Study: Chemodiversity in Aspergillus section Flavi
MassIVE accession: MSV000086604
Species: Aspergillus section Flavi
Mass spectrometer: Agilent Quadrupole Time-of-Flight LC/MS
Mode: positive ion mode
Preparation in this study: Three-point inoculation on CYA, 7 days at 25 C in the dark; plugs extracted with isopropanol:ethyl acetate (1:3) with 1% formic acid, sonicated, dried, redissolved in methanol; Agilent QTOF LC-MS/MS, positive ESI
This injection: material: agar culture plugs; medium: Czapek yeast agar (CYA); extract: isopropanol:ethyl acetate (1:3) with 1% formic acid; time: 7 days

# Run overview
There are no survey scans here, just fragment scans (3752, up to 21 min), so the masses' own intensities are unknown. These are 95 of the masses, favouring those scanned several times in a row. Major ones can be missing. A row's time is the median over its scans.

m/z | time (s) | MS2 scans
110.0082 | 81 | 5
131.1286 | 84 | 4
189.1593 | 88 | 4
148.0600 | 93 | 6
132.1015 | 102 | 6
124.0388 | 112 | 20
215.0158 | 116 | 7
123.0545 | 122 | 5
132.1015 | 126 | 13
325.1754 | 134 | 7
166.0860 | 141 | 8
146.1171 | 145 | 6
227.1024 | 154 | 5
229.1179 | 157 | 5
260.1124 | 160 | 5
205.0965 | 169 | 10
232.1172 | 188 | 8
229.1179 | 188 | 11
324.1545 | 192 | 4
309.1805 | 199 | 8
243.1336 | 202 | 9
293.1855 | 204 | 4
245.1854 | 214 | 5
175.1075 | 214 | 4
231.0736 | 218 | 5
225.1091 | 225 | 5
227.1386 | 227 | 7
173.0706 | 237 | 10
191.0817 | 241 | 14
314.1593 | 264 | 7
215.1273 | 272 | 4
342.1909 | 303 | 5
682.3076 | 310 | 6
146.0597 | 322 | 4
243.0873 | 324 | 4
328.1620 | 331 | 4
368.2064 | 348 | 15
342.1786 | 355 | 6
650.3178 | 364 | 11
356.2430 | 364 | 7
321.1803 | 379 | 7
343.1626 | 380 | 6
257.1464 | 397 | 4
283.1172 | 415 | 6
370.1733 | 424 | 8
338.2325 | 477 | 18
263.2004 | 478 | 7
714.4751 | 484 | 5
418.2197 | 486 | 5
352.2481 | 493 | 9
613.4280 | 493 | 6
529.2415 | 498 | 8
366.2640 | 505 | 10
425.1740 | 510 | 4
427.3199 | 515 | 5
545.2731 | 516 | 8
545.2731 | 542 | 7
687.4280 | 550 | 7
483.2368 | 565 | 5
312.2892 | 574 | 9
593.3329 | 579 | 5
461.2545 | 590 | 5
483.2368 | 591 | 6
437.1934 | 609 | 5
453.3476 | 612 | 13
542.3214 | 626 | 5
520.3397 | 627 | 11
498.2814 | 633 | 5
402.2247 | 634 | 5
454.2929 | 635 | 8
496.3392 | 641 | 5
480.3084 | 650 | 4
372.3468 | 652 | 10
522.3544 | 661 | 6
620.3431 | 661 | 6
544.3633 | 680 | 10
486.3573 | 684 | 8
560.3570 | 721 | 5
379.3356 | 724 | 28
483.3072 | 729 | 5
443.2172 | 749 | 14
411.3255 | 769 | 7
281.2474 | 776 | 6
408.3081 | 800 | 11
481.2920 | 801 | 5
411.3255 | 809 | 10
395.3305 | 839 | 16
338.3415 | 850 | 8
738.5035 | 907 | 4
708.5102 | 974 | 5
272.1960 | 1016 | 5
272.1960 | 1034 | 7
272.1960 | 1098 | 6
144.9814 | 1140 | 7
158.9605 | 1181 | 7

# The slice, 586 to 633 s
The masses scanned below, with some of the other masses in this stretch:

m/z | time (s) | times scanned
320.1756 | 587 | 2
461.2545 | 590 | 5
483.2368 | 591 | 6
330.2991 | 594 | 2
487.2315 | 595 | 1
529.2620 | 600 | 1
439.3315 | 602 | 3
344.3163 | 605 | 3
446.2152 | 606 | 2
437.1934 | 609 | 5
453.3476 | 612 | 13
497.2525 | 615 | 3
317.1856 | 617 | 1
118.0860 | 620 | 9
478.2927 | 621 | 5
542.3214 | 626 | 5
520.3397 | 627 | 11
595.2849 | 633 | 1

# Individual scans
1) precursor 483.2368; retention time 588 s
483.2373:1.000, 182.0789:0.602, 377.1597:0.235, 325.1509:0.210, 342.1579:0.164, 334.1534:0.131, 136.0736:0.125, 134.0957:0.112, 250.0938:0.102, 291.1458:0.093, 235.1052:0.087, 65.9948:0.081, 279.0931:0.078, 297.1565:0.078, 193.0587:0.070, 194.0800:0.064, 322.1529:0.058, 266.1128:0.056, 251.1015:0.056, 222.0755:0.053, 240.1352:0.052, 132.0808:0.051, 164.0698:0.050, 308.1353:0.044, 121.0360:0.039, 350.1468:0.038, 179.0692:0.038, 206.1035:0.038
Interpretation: [M+Na]+ of C27H32N4O3; a weak lead is Aspergillamide E, CC(=O)NC(C(=O)N(C)C(Cc1ccccc1)C(=O)NC=Cc1c[nH]c2ccccc12)C(C)C or something close to it. Class: Carboxylic acids and derivatives. Another ion of the same compound would help confirm this.
Peak formulas, by exact mass:
- 483.2373 C27H32N4NaO3+ precursor
- 350.1468 C18H21N3NaO3+
- 325.1509 C17H22N2NaO3+
- 308.1353 C16H19N3NaO2+
- 297.1565 C16H22N2NaO2+
- 250.0938 C13H13N3NaO+
- 240.1352 C14H19NNaO+
- 235.1052 C10H16N2NaO3+
- 194.0800 C10H12NO3+
- 193.0587 C7H10N2NaO3+
- 182.0789 C7H13NNaO3+
- 179.0692 C10H11O3+
- 164.0698 C9H10NO2+
- 136.0736 C6H11NNaO+
- 134.0957 C9H12N+
- 132.0808 C9H10N+
- 65.9948 CHNNaO+

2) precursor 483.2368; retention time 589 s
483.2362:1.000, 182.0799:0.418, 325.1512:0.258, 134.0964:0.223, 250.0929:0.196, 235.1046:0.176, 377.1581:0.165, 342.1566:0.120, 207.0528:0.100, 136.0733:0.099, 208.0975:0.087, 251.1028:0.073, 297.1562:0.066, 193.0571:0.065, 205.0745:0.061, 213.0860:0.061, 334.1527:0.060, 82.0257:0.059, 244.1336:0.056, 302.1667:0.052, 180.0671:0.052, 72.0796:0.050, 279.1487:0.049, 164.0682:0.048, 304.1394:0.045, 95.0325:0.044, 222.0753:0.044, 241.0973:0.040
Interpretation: [M+Na]+ of C27H32N4O3; a weak lead is Aspergillamide E, CC(=O)NC(C(=O)N(C)C(Cc1ccccc1)C(=O)NC=Cc1c[nH]c2ccccc12)C(C)C or something close to it. Class: Carboxylic acids and derivatives. Another ion of the same compound would help confirm this.
Peak formulas, by exact mass:
- 483.2362 C27H32N4NaO3+ precursor
- 342.1566 C20H21N3NaO+
- 325.1512 C17H22N2NaO3+
- 302.1667 C22H22O+•
- 297.1562 C16H22N2NaO2+
- 279.1487 C18H19N2O+
- 251.1028 C15H16NaO2+
- 250.0929 C13H13N3NaO+
- 244.1336 C15H18NO2+
- 235.1046 C10H16N2NaO3+
- 213.0860 C10H12N3NaO+•
- 208.0975 C11H14NO3+
- 207.0528 C11H8N2NaO+
- 205.0745 C14H9N2+
- 193.0571 C7H10N2NaO3+
- 182.0799 C9H12NO3+
- 180.0671 C12H8N2+•
- 164.0682 C7H11NNaO2+
- 136.0733 C6H11NNaO+
- 134.0964 C9H12N+
- 82.0257 C2H5NNaO+
- 72.0796 C4H10N+

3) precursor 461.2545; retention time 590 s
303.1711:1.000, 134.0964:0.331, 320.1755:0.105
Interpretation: Appears at about the same time as scan 1, and the two masses fit one molecule, C27H32N4O3, as [M+Na]+ there and [M+H]+ here. Likely Aspergillamide E, CC(=O)NC(C(=O)N(C)C(Cc1ccccc1)C(=O)NC=Cc1c[nH]c2ccccc12)C(C)C or a close isomer (C27H32N4O3, [M+H]+). Class: Carboxylic acids and derivatives.
Peak formulas, by exact mass:
- 320.1755 C20H22N3O+
- 303.1711 C17H23N2O3+
- 134.0964 C9H12N+

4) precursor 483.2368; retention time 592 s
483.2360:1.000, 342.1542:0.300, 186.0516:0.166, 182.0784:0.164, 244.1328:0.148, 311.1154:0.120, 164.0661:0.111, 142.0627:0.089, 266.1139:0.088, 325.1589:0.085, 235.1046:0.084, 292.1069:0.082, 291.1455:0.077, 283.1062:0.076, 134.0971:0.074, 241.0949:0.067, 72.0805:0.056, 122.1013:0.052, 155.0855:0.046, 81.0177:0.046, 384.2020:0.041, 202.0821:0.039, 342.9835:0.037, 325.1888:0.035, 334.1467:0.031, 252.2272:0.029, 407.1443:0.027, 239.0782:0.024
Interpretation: Elutes with scan 3, and together they fit one molecule, C27H32N4O3, as [M+H]+ there and [M+Na]+ here. That would make the ion C27H32N4NaO3+.
Peak formulas, by exact mass:
- 483.2360 C27H32N4NaO3+ precursor
- 384.2020 C23H27N3NaO+
- 334.1467 C24H18N2+•
- 325.1589 C24H21O+
- 292.1069 C17H14N3O2+
- 283.1062 C16H15N2O3+
- 266.1139 C15H17NNaO2+
- 244.1328 C15H18NO2+
- 241.0949 C12H14N2NaO2+
- 239.0782 C12H12N2NaO2+
- 235.1046 C10H16N2NaO3+
- 202.0821 C8H11N4NaO+•
- 186.0516 C9H9NNaO2+
- 182.0784 C7H13NNaO3+
- 155.0855 C12H11+
- 142.0627 C8H9NNa+
- 72.0805 C4H10N+

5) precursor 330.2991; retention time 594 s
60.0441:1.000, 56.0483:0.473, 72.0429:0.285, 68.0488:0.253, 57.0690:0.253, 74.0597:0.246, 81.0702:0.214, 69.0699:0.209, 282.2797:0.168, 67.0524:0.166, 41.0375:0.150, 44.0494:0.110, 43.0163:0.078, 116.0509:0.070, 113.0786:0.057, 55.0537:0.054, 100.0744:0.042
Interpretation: C19H40NO3+; most likely C19H39NO3 as [M+H]+. No structure assigned.
Peak formulas, by exact mass:
- 282.2797 C18H36NO+
- 81.0702 C6H9+
- 74.0597 C3H8NO+
- 69.0699 C5H9+
- 68.0488 C4H6N+
- 60.0441 C2H6NO+
- 57.0690 C4H9+
- 55.0537 C4H7+
- 44.0494 C2H6N+
- 41.0375 C3H5+

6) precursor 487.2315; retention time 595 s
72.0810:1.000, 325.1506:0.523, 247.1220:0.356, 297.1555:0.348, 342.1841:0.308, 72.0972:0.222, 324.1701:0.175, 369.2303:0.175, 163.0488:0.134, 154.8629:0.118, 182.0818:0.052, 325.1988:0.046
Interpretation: Tentatively COc1ccc(NC(=O)c2ccc(-c3ccc(-c4noc(C)n4)cc3C)cc2)cc1OCCN(C)C (C28H30N4O4, [M+H]+).
Peak formulas, by exact mass:
- 369.2303 C26H29N2+
- 342.1841 C24H24NO+
- 324.1701 C19H22N3O2+
- 297.1555 C13H21N4O4+
- 247.1220 C17H15N2+
- 163.0488 C8H7N2O2+
- 72.0810 C4H10N+
Structure candidates for C28H30N4O4 [M+H]+, most likely first:
- COc1ccc(NC(=O)c2ccc(-c3ccc(-c4noc(C)n4)cc3C)cc2)cc1OCCN(C)C: 64%
- something else: 36%

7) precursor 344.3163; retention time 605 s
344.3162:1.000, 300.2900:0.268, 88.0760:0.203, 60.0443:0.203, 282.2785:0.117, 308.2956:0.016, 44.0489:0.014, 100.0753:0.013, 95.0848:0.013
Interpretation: Composition C20H42NO3+; not identified further.
Peak formulas, by exact mass:
- 344.3162 C20H42NO3+ precursor
- 308.2956 C20H38NO+
- 300.2900 C18H38NO2+
- 282.2785 C18H36NO+
- 100.0753 C5H10NO+
- 95.0848 C7H11+
- 88.0760 C4H10NO+
- 60.0443 C2H6NO+
- 44.0489 C2H6N+
Structure candidates for C20H41NO3 [M+H]+, most likely first:
- 4-(hydroxymethyl)-2-methyl-6-tetradecyl-1,3-oxazinan-5-ol, CCCCCCCCCCCCCCC1OC(C)NC(CO)C1O: 39%
- something else: 61%

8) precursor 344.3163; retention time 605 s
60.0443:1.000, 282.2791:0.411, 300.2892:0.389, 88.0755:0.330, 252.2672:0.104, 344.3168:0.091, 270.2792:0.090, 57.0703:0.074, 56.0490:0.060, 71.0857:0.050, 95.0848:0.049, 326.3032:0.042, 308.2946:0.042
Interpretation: Composition C20H42NO3+; not identified further.
Peak formulas, by exact mass:
- 344.3168 C20H42NO3+ precursor
- 326.3032 C20H40NO2+
- 308.2946 C20H38NO+
- 300.2892 C18H38NO2+
- 282.2791 C18H36NO+
- 270.2792 C17H36NO+
- 252.2672 C17H34N+
- 95.0848 C7H11+
- 88.0755 C4H10NO+
- 71.0857 C5H11+
- 60.0443 C2H6NO+
- 57.0703 C4H9+
- 56.0490 C3H6N+
Structure candidates for C20H41NO3 [M+H]+, most likely first:
- 4-(hydroxymethyl)-2-methyl-6-tetradecyl-1,3-oxazinan-5-ol, CCCCCCCCCCCCCCC1OC(C)NC(CO)C1O: 39%
- something else: 61%

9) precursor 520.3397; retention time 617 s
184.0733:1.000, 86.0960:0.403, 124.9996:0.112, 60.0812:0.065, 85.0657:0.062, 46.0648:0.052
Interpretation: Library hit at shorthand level: LPC 18:2 | C26H50NO7P | [M+H]+. (lysophosphatidylcholine).
Peak formulas, by exact mass:
- 184.0733 C5H15NO4P+
- 124.9996 C2H6O4P+
- 86.0960 C5H12N+

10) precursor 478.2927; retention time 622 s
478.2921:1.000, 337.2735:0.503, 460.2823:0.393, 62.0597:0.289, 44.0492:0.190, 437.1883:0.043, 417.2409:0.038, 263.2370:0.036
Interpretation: Level 3: LPE 18:2 | C23H44NO7P | [M+H]+. Double-bond position and branching are not determined.
Peak formulas, by exact mass:
- 478.2921 C23H45NO7P+ precursor
- 460.2823 C23H43NO6P+
- 417.2409 C21H38O6P+
- 337.2735 C21H37O3+
- 263.2370 C18H31O+
- 62.0597 C2H8NO+
- 44.0492 C2H6N+

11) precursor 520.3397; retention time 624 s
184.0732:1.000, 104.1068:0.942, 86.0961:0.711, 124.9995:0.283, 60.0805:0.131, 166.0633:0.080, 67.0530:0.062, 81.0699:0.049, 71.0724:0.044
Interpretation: Fragments are those of a lysophosphatidylcholine. Mass fits LPC 18:2, C26H50NO7P, as [M+H]+.
Peak formulas, by exact mass:
- 184.0732 C5H15NO4P+
- 124.9995 C2H6O4P+
- 104.1068 C5H14NO+
- 86.0961 C5H12N+
- 81.0699 C6H9+
- 60.0805 C3H10N+

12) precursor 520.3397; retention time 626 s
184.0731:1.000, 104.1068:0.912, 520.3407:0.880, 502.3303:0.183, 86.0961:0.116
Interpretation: Level 3: LPC 18:2 | C26H50NO7P | [M+H]+.
Peak formulas, by exact mass:
- 520.3407 C26H51NO7P+ precursor
- 502.3303 C26H49NO6P+
- 184.0731 C5H15NO4P+
- 104.1068 C5H14NO+
- 86.0961 C5H12N+

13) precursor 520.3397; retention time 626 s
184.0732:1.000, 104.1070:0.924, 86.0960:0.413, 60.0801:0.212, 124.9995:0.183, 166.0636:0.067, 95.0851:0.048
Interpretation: lysophosphatidylcholine; LPC 18:2; C26H50NO7P; [M+H]+.
Peak formulas, by exact mass:
- 184.0732 C5H15NO4P+
- 124.9995 C2H6O4P+
- 104.1070 C5H14NO+
- 95.0851 C7H11+
- 86.0960 C5H12N+
- 60.0801 C3H10N+

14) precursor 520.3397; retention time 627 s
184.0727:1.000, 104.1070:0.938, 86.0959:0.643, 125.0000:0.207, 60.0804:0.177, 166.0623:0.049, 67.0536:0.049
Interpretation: lysophosphatidylcholine; LPC 18:2; C26H50NO7P; [M+H]+.
Peak formulas, by exact mass:
- 184.0727 C5H15NO4P+
- 166.0623 C5H13NO3P+
- 125.0000 C2H6O4P+
- 104.1070 C5H14NO+
- 86.0959 C5H12N+
- 67.0536 C5H7+
- 60.0804 C3H10N+

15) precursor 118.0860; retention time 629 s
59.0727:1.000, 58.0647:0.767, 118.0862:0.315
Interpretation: Composition C5H12NO2+; not identified further.
Peak formulas, by exact mass:
- 118.0862 C5H12NO2+ precursor
- 58.0647 C3H8N+

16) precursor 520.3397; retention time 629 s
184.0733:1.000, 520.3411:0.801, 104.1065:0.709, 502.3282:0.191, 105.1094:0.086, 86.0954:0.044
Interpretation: Lipid: LPC 18:2 (C26H50NO7P, [M+H]+).
Peak formulas, by exact mass:
- 520.3411 C26H51NO7P+ precursor
- 502.3282 C26H49NO6P+
- 184.0733 C5H15NO4P+
- 104.1065 C5H14NO+
- 86.0954 C5H12N+

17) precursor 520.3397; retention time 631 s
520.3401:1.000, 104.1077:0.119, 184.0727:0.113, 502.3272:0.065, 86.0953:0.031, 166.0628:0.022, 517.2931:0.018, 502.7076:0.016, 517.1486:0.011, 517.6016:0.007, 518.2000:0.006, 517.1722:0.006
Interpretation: Fragments are those of a lysophosphatidylcholine. Mass fits LPC 18:2, C26H50NO7P, as [M+H]+.
Peak formulas, by exact mass:
- 520.3401 C26H51NO7P+ precursor
- 502.3272 C26H49NO6P+
- 184.0727 C5H15NO4P+
- 166.0628 C5H13NO3P+
- 86.0953 C5H12N+

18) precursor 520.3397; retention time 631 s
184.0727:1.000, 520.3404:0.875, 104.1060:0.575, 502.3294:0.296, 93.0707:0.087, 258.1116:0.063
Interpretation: [M+H]+ of LPC 18:2, C26H50NO7P (rule-based lipid annotation).
Peak formulas, by exact mass:
- 520.3404 C26H51NO7P+ precursor
- 502.3294 C26H49NO6P+
- 258.1116 C15H16NO3+
- 184.0727 C5H15NO4P+
- 104.1060 C5H14NO+

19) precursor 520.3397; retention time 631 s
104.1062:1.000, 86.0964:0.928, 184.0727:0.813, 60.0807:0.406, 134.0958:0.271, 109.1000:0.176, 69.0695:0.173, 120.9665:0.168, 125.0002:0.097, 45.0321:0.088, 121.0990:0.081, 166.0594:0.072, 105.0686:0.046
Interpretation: LPC 18:2, C26H50NO7P, [M+H]+; lysophosphatidylcholine by its class-specific fragments.
Peak formulas, by exact mass:
- 184.0727 C5H15NO4P+
- 134.0958 C9H12N+
- 125.0002 C2H6O4P+
- 109.1000 C8H13+
- 105.0686 C8H9+
- 104.1062 C5H14NO+
- 86.0964 C5H12N+
- 69.0695 C5H9+
- 60.0807 C3H10N+

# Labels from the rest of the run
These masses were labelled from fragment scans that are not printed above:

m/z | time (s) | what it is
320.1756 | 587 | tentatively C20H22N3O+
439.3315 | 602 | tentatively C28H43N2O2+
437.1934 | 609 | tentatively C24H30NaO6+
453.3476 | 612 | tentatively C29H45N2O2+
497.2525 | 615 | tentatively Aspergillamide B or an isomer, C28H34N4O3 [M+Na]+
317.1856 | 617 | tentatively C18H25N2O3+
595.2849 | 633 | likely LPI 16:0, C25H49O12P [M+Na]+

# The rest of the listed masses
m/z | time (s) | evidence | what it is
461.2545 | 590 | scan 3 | likely Aspergillamide E or an isomer, C27H32N4O3 [M+H]+
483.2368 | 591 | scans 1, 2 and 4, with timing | probably [M+Na]+ of the molecule that gives 461.2545 (likely Aspergillamide E or an isomer)
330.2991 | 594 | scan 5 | probably C19H39NO3 [M+H]+
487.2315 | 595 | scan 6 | tentatively COc1ccc(NC(=O)c2ccc(-c3ccc(-c4noc(C)n4)cc3C)cc2)cc1OCCN(C)C, C28H30N4O4 [M+H]+
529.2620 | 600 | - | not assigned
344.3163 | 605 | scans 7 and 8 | C20H42NO3+
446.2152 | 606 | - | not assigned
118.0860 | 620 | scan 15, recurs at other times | C5H12NO2+ (perhaps background, or a peak's tail)
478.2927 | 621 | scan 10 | LPE 18:2, C23H44NO7P [M+H]+
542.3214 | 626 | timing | probably [M+Na]+ of the molecule that gives 520.3397 (putatively LPC 18:2)
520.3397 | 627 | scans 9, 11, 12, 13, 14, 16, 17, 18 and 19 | putatively LPC 18:2, C26H50NO7P [M+H]+

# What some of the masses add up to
- At 590 s, 2 masses probably come from one molecule, likely Aspergillamide E or an isomer (C27H32N4O3): 461.2545 [M+H]+ and 483.2368 [M+Na]+.
- At 627 s, 2 masses probably come from one molecule, putatively LPC 18:2 (C26H50NO7P): 520.3397 [M+H]+ and 542.3214 [M+Na]+.